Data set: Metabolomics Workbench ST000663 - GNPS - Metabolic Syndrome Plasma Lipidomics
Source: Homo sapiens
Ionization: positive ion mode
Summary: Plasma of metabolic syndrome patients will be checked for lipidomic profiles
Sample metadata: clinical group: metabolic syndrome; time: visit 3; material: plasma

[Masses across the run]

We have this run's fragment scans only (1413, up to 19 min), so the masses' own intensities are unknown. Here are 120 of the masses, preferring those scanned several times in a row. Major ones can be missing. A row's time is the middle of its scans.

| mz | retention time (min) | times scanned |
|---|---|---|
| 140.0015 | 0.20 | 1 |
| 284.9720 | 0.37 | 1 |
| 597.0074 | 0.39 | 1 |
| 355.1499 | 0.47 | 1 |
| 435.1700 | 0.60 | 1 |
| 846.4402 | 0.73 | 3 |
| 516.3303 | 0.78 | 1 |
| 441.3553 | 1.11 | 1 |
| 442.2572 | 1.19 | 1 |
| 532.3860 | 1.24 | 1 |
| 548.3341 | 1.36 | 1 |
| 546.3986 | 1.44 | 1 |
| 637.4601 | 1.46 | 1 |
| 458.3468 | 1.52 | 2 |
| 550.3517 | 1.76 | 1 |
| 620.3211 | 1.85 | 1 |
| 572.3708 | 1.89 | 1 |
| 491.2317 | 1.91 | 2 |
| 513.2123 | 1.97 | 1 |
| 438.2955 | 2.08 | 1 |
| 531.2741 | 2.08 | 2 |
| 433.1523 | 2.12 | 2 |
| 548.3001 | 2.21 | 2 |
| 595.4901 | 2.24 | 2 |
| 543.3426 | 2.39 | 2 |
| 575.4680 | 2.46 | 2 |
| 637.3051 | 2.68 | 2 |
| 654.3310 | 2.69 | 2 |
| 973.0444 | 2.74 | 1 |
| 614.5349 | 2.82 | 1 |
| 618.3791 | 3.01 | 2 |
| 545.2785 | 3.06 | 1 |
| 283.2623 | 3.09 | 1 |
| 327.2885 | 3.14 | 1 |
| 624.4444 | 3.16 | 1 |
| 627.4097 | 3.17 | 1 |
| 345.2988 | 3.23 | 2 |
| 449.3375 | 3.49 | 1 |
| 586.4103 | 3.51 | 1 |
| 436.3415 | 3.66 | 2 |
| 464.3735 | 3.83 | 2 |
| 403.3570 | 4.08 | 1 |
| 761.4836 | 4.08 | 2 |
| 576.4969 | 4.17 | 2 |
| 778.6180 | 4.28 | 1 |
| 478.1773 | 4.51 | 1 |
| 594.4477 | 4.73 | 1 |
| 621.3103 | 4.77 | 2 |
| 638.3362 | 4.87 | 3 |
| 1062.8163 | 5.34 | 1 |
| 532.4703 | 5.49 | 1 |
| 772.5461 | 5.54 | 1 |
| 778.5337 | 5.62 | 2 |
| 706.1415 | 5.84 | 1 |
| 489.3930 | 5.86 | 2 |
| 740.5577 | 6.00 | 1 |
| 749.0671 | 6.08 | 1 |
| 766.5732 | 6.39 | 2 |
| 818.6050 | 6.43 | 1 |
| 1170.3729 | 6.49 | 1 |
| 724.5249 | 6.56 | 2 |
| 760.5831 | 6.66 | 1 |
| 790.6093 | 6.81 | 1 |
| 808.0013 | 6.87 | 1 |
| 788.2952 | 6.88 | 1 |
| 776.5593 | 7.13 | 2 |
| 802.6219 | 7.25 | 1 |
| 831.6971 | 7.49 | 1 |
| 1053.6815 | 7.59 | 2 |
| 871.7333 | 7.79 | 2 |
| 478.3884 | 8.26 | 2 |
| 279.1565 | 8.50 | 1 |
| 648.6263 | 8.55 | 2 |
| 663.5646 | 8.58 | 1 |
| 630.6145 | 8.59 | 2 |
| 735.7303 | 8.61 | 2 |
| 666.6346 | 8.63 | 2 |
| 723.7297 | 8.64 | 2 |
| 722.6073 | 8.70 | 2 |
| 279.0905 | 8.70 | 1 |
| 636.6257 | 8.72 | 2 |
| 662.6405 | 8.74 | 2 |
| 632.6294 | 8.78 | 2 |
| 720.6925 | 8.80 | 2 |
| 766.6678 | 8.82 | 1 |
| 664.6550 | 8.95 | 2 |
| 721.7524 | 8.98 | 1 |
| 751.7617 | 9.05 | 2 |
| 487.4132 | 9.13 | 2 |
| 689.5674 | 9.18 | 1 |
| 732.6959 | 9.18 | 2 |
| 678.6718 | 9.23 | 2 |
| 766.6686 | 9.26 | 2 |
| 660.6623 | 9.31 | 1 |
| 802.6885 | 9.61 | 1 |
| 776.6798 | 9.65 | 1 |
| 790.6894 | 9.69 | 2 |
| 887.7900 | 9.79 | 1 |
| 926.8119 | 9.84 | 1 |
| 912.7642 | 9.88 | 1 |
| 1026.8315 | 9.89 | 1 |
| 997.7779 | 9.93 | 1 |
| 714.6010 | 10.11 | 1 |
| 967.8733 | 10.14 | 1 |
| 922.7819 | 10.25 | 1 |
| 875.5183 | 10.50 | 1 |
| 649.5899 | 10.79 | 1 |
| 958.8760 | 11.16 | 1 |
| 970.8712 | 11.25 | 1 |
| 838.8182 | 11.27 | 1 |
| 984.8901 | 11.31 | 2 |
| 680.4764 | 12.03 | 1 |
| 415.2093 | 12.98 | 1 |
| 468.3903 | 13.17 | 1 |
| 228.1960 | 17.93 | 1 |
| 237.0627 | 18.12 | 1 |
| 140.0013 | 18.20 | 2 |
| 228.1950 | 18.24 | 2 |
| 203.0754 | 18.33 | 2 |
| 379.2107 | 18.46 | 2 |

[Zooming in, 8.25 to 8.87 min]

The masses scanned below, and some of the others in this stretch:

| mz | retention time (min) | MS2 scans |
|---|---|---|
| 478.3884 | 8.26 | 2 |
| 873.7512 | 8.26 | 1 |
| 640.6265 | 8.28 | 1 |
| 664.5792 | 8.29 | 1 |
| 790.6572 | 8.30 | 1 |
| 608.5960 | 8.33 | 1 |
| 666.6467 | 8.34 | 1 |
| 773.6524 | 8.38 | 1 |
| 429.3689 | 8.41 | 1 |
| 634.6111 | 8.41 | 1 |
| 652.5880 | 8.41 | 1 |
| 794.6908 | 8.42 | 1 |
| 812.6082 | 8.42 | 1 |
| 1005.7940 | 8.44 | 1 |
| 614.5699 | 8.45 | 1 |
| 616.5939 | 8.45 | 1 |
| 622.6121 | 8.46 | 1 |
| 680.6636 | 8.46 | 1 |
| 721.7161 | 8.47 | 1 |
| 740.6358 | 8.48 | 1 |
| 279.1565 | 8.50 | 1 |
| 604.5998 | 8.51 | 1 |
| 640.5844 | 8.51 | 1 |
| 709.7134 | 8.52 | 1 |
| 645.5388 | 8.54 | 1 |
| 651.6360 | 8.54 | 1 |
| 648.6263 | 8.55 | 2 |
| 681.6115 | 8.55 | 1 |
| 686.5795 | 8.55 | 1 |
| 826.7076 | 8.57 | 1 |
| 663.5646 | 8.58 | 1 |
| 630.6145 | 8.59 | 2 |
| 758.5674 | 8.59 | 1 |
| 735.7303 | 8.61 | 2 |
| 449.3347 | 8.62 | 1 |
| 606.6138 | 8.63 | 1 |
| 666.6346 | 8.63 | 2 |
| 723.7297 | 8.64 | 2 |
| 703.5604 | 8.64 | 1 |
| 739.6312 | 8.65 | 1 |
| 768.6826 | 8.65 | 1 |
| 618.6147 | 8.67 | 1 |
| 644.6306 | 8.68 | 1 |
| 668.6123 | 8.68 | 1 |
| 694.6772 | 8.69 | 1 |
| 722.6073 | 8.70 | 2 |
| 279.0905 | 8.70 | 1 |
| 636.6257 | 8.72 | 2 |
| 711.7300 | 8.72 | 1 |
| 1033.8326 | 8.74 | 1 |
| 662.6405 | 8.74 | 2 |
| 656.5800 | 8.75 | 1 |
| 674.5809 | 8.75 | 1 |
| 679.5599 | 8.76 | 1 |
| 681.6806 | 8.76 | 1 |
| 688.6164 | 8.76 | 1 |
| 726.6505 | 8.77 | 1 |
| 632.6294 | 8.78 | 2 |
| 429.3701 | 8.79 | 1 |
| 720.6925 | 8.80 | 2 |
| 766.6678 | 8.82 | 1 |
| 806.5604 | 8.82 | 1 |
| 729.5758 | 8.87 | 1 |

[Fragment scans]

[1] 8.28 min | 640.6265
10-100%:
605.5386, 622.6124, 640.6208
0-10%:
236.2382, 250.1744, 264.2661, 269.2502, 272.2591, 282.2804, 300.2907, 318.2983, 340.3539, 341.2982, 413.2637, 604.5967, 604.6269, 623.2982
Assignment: Tentatively the lipid Cer 40:0;O3 (C40H81NO4, [M+H]+).
Assigned peaks: m/z 640.6208 precursor; m/z 622.6124 C40H80NO3+ (H2O lost); m/z 318.2983 C18H40NO3+; m/z 300.2907 C18H38NO2+; m/z 282.2804 C18H36NO+

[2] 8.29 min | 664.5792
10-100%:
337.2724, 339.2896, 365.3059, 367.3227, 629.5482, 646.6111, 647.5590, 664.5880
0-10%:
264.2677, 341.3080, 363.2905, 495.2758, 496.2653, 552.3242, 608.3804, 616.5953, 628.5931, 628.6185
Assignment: Likely formula C41H74O5 ([M+NH4]+, ion C41H78NO5+). Class: Glycerolipids.
Assigned peaks: m/z 664.5880 precursor; m/z 647.5590 C41H75O5+ (NH3 lost); m/z 629.5482 C41H73O4+ (H2O + NH3 lost); m/z 367.3227 C23H43O3+; m/z 365.3059 C23H41O3+; m/z 363.2905 C23H39O3+; m/z 339.2896 C21H39O3+; m/z 337.2724 C21H37O3+; m/z 264.2677 C18H34N+

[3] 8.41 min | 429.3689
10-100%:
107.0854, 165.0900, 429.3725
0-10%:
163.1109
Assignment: Tentative composition C29H49O2+. This scan alone may not settle the call.
Assigned peaks: m/z 429.3725 precursor; m/z 165.0900 C10H13O2+; m/z 163.1109 C11H15O+; m/z 107.0854 C8H11+

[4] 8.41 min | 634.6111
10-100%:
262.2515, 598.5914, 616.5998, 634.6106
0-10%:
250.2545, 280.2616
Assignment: The ion is C41H80NO3+.
Assigned peaks: m/z 634.6106 precursor; m/z 616.5998 C41H78NO2+ (H2O lost); m/z 598.5914 C41H76NO+ (2 H2O lost); m/z 280.2616 C18H34NO+; m/z 262.2515 C18H32N+; m/z 250.2545 C17H32N+

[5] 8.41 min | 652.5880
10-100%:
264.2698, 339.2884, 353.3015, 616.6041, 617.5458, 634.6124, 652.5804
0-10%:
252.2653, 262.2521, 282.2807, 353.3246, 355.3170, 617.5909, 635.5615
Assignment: The ion is C40H78NO5+.

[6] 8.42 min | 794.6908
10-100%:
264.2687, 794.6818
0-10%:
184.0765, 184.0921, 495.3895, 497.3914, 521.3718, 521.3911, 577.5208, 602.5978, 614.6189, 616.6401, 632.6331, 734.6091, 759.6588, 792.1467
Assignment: Likely formula C48H93NO8 ([M+H-H2O]+, ion C48H92NO7+).
Assigned peaks: m/z 794.6818 precursor; m/z 632.6331 C42H82NO2+; m/z 616.6401 C42H82NO+; m/z 577.5208 C37H69O4+; m/z 495.3895 C29H53NO5+•; m/z 264.2687 C18H34N+; m/z 184.0765 C12H10NO+

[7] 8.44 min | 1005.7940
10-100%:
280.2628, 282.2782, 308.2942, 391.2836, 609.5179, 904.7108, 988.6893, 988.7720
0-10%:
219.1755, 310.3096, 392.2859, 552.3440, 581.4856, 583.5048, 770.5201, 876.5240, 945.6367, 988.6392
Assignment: Tentative composition C59H110N2O8P+.
Assigned peaks: m/z 988.7720 C59H107NO8P+ (NH3 lost); m/z 904.7108 C54H99NO7P+; m/z 391.2836 C24H39O4+; m/z 310.3096 C20H40NO+; m/z 308.2942 C20H38NO+; m/z 282.2782 C18H36NO+; m/z 280.2628 C18H34NO+; m/z 219.1755 C15H23O+

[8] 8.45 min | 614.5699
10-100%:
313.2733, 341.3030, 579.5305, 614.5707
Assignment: The ion is C37H76NO5+. This scan alone may not settle the call.

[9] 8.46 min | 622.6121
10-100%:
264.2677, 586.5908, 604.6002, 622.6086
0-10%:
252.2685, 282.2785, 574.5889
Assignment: Level 3: Cer 18:1;O2/22:0 | C40H79NO3 | [M+H]+. Double-bond positions are not determined.
Assigned peaks: m/z 622.6086 precursor; m/z 604.6002 C40H78NO2+ (H2O lost); m/z 586.5908 C40H76NO+ (2 H2O lost); m/z 282.2785 C18H36NO+; m/z 264.2677 C18H34N+; m/z 252.2685 C17H34N+

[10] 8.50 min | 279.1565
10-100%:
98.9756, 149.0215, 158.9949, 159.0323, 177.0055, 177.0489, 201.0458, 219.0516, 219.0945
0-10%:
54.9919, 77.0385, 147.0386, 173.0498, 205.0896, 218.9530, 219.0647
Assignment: Likely calcium adduct ion: CaC10H27N2O4+.

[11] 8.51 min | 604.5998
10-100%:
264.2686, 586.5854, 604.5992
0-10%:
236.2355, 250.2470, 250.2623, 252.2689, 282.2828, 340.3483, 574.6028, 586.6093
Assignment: Appears at about the same time as scan 9, and the two masses fit one molecule, C40H79NO3, as [M+H]+ there and [M+H-H2O]+ here. So this ion is probably C40H78NO2+.
Assigned peaks: m/z 604.5992 precursor; m/z 264.2686 C18H34N+; m/z 252.2689 C17H34N+

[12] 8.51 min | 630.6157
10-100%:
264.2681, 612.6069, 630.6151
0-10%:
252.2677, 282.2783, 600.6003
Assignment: The ion is C42H80NO2+. Class: Sphingolipids.
Assigned peaks: m/z 630.6151 precursor; m/z 612.6069 C42H78NO+ (H2O lost); m/z 282.2783 C18H36NO+; m/z 264.2681 C18H34N+; m/z 252.2677 C17H34N+

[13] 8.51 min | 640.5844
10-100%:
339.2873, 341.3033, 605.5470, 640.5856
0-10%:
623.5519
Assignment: Fragments are those of a diacylglycerol. Mass fits DG 18:0_18:1, C39H74O5, as [M+NH4]+.
Assigned peaks: m/z 640.5856 precursor; m/z 605.5470 C39H73O4+ (H2O + NH3 lost); m/z 341.3033 C21H41O3+; m/z 339.2873 C21H39O3+

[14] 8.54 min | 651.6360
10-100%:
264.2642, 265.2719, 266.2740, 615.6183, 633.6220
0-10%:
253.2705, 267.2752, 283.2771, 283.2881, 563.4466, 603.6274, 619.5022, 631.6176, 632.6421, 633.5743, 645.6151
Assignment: Tentative composition C41H83N2O3+. Another ion of the same compound would help confirm this.

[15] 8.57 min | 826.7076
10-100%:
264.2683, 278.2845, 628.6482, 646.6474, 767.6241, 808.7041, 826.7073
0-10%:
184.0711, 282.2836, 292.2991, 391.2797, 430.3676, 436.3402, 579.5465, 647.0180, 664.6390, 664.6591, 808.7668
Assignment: Likely formula C49H95NO8 ([M+H]+, ion C49H96NO8+). Class: Sphingolipids.
Assigned peaks: m/z 826.7073 precursor; m/z 808.7041 C49H94NO7+ (H2O lost); m/z 664.6591 C43H86NO3+; m/z 664.6390 C46H82NO+; m/z 646.6474 C43H84NO2+; m/z 436.3402 C26H46NO4+; m/z 430.3676 C28H48NO2+; m/z 292.2991 C20H38N+; m/z 278.2845 C19H36N+; m/z 264.2683 C18H34N+

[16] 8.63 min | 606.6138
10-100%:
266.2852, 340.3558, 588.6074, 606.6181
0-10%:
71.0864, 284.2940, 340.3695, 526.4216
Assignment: The ion is C40H80NO2+.
Structure candidates for C40H79NO2 [M+H]+, most likely first: N-[(E,2S,3R)-3-hydroxyoctadec-4-en-2-yl]docosanamide, CCCCCCCCCCCCCC=CC(O)C(C)NC(=O)CCCCCCCCCCCCCCCCCCCCC: 0.43; CCCCCCCCCCCCCC=CC(O)CCNC(=O)CCCCCCCCCCCCCCCCCCCCC (in silico): 0.03; CCCCCCCCCCCCCC=CCC(CO)NC(=O)CCCCCCCCCCCCCCCCCCCCC (in silico): 0.03; none of these: 0.51
Assigned peaks: m/z 606.6181 precursor; m/z 588.6074 C40H78NO+ (H2O lost); m/z 340.3558 C22H46NO+; m/z 284.2940 C18H38NO+; m/z 266.2852 C18H36N+

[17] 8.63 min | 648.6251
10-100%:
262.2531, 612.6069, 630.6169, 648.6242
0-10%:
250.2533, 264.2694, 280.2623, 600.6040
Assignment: Likely formula C42H81NO3 ([M+H]+, ion C42H82NO3+). Class: Sphingolipids.
Assigned peaks: m/z 648.6242 precursor; m/z 630.6169 C42H80NO2+ (H2O lost); m/z 612.6069 C42H78NO+ (2 H2O lost); m/z 280.2623 C18H34NO+; m/z 264.2694 C18H34N+; m/z 262.2531 C18H32N+; m/z 250.2533 C17H32N+

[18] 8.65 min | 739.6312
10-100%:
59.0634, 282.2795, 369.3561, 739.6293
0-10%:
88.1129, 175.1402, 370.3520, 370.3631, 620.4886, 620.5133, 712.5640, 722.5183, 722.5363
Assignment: Tentative composition C47H83N2O4+. Another ion of the same compound would help confirm this.

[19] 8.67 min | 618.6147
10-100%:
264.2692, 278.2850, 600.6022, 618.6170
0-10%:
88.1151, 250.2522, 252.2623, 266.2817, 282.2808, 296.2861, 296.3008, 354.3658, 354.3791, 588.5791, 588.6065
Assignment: The ion is C41H80NO2+. Class: Sphingolipids.
Assigned peaks: m/z 618.6170 precursor; m/z 588.6065 C40H78NO+ (CH2O lost); m/z 282.2808 C18H36NO+; m/z 278.2850 C19H36N+; m/z 264.2692 C18H34N+; m/z 250.2522 C17H32N+

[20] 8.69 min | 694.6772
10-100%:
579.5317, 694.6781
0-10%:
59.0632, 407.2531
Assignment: Likely inorganic or metal-containing ion.

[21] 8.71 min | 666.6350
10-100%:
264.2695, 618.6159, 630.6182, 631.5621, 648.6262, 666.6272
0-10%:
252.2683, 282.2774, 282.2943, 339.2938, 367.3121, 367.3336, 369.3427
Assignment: [M+H]+ of Cer 42:1;O3, C42H83NO4.
Assigned peaks: m/z 648.6262 C42H82NO3+ (H2O lost); m/z 630.6182 C42H80NO2+ (2 H2O lost); m/z 618.6159 C41H80NO2+ (CH4O2 lost); m/z 282.2774 C18H36NO+; m/z 264.2695 C18H34N+; m/z 252.2683 C17H34N+

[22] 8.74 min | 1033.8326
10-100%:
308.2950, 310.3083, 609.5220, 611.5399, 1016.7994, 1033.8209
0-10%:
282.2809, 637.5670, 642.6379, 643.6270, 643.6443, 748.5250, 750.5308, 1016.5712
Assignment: Tentative composition C61H114N2O8P+.
Structure candidates for C61H110NO8P [M+NH4]+, most likely first: CCC=CCC=CCC=CCC=CCC=CCCCCCCCCCCCCCCCCCCCCCC(=O)OCC(O)COP(=O)(O)OCCNC(=O)CCCCCCCCCC=CCCCCCC: 0.14; CCCCC=CCCCCCCCCCCCCOCC(COP(=O)(O)OCCNC(=O)CCCCCCCCCC=CCCCCCC)OC(=O)CCCC=CCC=CCC=CCC=CCCCCC: 0.12; none of these: 0.74
Assigned peaks: m/z 1033.8209 precursor; m/z 1016.7994 C61H111NO8P+ (NH3 lost); m/z 748.5250 C43H75NO7P+; m/z 642.6379 C40H84NO4+; m/z 310.3083 C20H40NO+; m/z 308.2950 C20H38NO+; m/z 282.2809 C18H36NO+

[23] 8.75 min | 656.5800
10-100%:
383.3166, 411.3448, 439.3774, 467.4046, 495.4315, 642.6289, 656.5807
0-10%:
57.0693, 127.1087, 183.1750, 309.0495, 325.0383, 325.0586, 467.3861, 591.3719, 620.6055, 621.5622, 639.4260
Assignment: Lipid: TG 36:0 (C39H74O6, [M+NH4]+). Sum composition; the individual chains are not resolved.
Assigned peaks: m/z 656.5807 precursor; m/z 439.3774 C27H51O4+; m/z 411.3448 C25H47O4+; m/z 383.3166 C23H43O4+; m/z 183.1750 C12H23O+

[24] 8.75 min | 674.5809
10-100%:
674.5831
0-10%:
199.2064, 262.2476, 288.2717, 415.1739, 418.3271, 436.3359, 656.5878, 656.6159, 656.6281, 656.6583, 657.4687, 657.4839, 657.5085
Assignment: Tentative composition C41H81KNO3+. Another ion of the same compound would help confirm this.

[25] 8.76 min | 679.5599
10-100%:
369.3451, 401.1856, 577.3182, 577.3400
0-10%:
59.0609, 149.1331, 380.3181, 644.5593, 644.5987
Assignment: Tentative composition C45H75O4+. This scan alone may not settle the call.

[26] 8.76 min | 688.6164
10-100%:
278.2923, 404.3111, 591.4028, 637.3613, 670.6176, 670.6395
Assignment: Tentative composition C44H82NO4+. This scan alone may not settle the call.

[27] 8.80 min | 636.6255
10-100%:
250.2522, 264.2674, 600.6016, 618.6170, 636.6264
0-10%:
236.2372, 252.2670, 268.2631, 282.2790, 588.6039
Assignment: Cer 41:1;O2, C41H81NO3, [M+H]+; ceramide by its class-specific fragments.
Assigned peaks: m/z 636.6264 precursor; m/z 618.6170 C41H80NO2+ (H2O lost); m/z 264.2674 C18H34N+; m/z 250.2522 C17H32N+

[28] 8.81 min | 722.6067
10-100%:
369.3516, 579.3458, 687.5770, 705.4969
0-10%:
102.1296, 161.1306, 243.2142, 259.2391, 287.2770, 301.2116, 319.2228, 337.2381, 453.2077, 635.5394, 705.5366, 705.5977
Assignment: Tentative composition C47H80NO4+. Another ion of the same compound would help confirm this.
Assigned peaks: m/z 635.5394 C43H71O3+ (C4H9NO lost); m/z 369.3516 C27H45+; m/z 337.2381 C20H33O4+

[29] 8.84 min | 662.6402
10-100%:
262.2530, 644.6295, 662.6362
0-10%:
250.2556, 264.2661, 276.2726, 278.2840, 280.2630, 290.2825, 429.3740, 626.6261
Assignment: Likely formula C43H83NO3 ([M+H]+, ion C43H84NO3+).
Assigned peaks: m/z 644.6295 C43H82NO2+ (H2O lost); m/z 626.6261 C43H80NO+ (2 H2O lost); m/z 290.2825 C20H36N+; m/z 280.2630 C18H34NO+; m/z 262.2530 C18H32N+

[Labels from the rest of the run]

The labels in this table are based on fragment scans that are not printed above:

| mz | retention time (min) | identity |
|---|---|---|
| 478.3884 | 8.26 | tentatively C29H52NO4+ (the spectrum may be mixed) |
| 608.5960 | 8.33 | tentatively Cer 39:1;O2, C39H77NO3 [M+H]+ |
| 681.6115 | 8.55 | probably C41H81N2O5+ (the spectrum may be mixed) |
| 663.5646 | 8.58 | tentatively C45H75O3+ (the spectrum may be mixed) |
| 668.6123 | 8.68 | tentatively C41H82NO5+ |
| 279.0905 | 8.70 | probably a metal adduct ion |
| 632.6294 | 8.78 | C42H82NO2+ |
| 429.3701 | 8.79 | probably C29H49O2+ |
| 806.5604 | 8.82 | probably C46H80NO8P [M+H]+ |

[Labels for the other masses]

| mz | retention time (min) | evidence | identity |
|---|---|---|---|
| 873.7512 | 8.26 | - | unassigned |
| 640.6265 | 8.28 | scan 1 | tentatively Cer 40:0;O3, C40H81NO4 [M+H]+ |
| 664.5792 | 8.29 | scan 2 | probably C41H74O5 [M+NH4]+ |
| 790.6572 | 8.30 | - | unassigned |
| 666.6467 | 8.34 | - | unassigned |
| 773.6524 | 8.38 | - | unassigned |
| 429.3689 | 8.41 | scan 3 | tentatively C29H49O2+ |
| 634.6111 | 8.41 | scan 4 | C41H80NO3+ |
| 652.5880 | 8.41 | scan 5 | probably C40H78NO5+ |
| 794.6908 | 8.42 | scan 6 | probably C48H93NO8 [M+H-H2O]+ |
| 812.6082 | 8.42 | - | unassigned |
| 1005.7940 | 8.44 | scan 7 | tentatively C59H110N2O8P+ |
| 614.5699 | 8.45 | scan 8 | probably C37H76NO5+ |
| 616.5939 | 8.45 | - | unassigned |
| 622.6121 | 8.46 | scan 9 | Cer 18:1;O2/22:0, C40H79NO3 [M+H]+ |
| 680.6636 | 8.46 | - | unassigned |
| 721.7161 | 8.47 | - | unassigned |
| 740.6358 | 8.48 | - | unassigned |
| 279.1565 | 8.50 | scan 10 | probably a calcium adduct ion |
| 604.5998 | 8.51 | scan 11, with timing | probably [M+H-H2O]+ of the molecule that gives 622.6121 (Cer 18:1;O2/22:0) |
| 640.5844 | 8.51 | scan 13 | DG 18:0_18:1, C39H74O5 [M+NH4]+ |
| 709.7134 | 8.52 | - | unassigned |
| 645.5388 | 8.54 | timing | probably [M+Na]+ of the molecule that gives 640.5844 (DG 18:0_18:1) |
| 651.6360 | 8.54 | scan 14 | tentatively C41H83N2O3+ |
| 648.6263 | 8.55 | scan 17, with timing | probably [M+H-H2O]+ of the molecule that gives 666.6346 (Cer 42:1;O3) |
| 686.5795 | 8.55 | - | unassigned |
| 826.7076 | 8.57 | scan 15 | probably C49H95NO8 [M+H]+ |
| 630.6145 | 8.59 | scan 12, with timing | probably [M+H-2H2O]+ of the molecule that gives 666.6346 (Cer 42:1;O3) |
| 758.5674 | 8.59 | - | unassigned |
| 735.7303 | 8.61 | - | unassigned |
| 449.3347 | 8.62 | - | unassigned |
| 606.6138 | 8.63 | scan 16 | C40H80NO2+ |
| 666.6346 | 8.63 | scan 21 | Cer 42:1;O3, C42H83NO4 [M+H]+ |
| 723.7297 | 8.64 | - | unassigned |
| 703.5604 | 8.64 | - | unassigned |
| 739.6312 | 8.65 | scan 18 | tentatively C47H83N2O4+ |
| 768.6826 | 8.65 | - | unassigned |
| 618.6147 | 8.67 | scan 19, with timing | probably [M+H-H2O]+ of the molecule that gives 636.6257 (Cer 41:1;O2) |
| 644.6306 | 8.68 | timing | probably [M+H-H2O]+ of the molecule that gives 662.6405 (C43H83NO3) |
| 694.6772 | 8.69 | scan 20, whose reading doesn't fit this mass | unassigned |
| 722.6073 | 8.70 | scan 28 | tentatively C47H80NO4+ |
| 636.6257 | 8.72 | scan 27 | Cer 41:1;O2, C41H81NO3 [M+H]+ |
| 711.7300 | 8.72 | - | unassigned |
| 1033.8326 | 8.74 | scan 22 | tentatively C61H114N2O8P+ |
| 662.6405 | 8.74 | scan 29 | probably C43H83NO3 [M+H]+ |
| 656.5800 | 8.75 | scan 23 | TG 36:0, C39H74O6 [M+NH4]+ |
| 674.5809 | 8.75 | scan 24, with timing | probably [M+K]+ of the molecule that gives 636.6257 (Cer 41:1;O2) |
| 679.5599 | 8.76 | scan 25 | tentatively C45H75O4+ |
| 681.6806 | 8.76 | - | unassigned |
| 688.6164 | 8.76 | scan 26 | tentatively C44H82NO4+ |
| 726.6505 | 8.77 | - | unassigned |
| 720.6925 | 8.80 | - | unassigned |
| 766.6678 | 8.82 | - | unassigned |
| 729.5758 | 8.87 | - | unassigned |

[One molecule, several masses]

- At 8.46 min, 2 masses probably come from one molecule, Cer 18:1;O2/22:0 (C40H79NO3): 622.6121 [M+H]+ and 604.5998 [M+H-H2O]+.
- At 8.51 min, 2 masses probably come from one molecule, DG 18:0_18:1 (C39H74O5): 640.5844 [M+NH4]+ and 645.5388 [M+Na]+.
- At 8.63 min, 3 masses probably come from one molecule, Cer 42:1;O3 (C42H83NO4): 666.6346 [M+H]+, 648.6263 [M+H-H2O]+ and 630.6145 [M+H-2H2O]+.
- At 8.72 min, 3 masses probably come from one molecule, Cer 41:1;O2 (C41H81NO3): 636.6257 [M+H]+, 674.5809 [M+K]+ and 618.6147 [M+H-H2O]+.
- At 8.74 min, 2 masses probably come from one molecule, C43H83NO3: 662.6405 [M+H]+ and 644.6306 [M+H-H2O]+.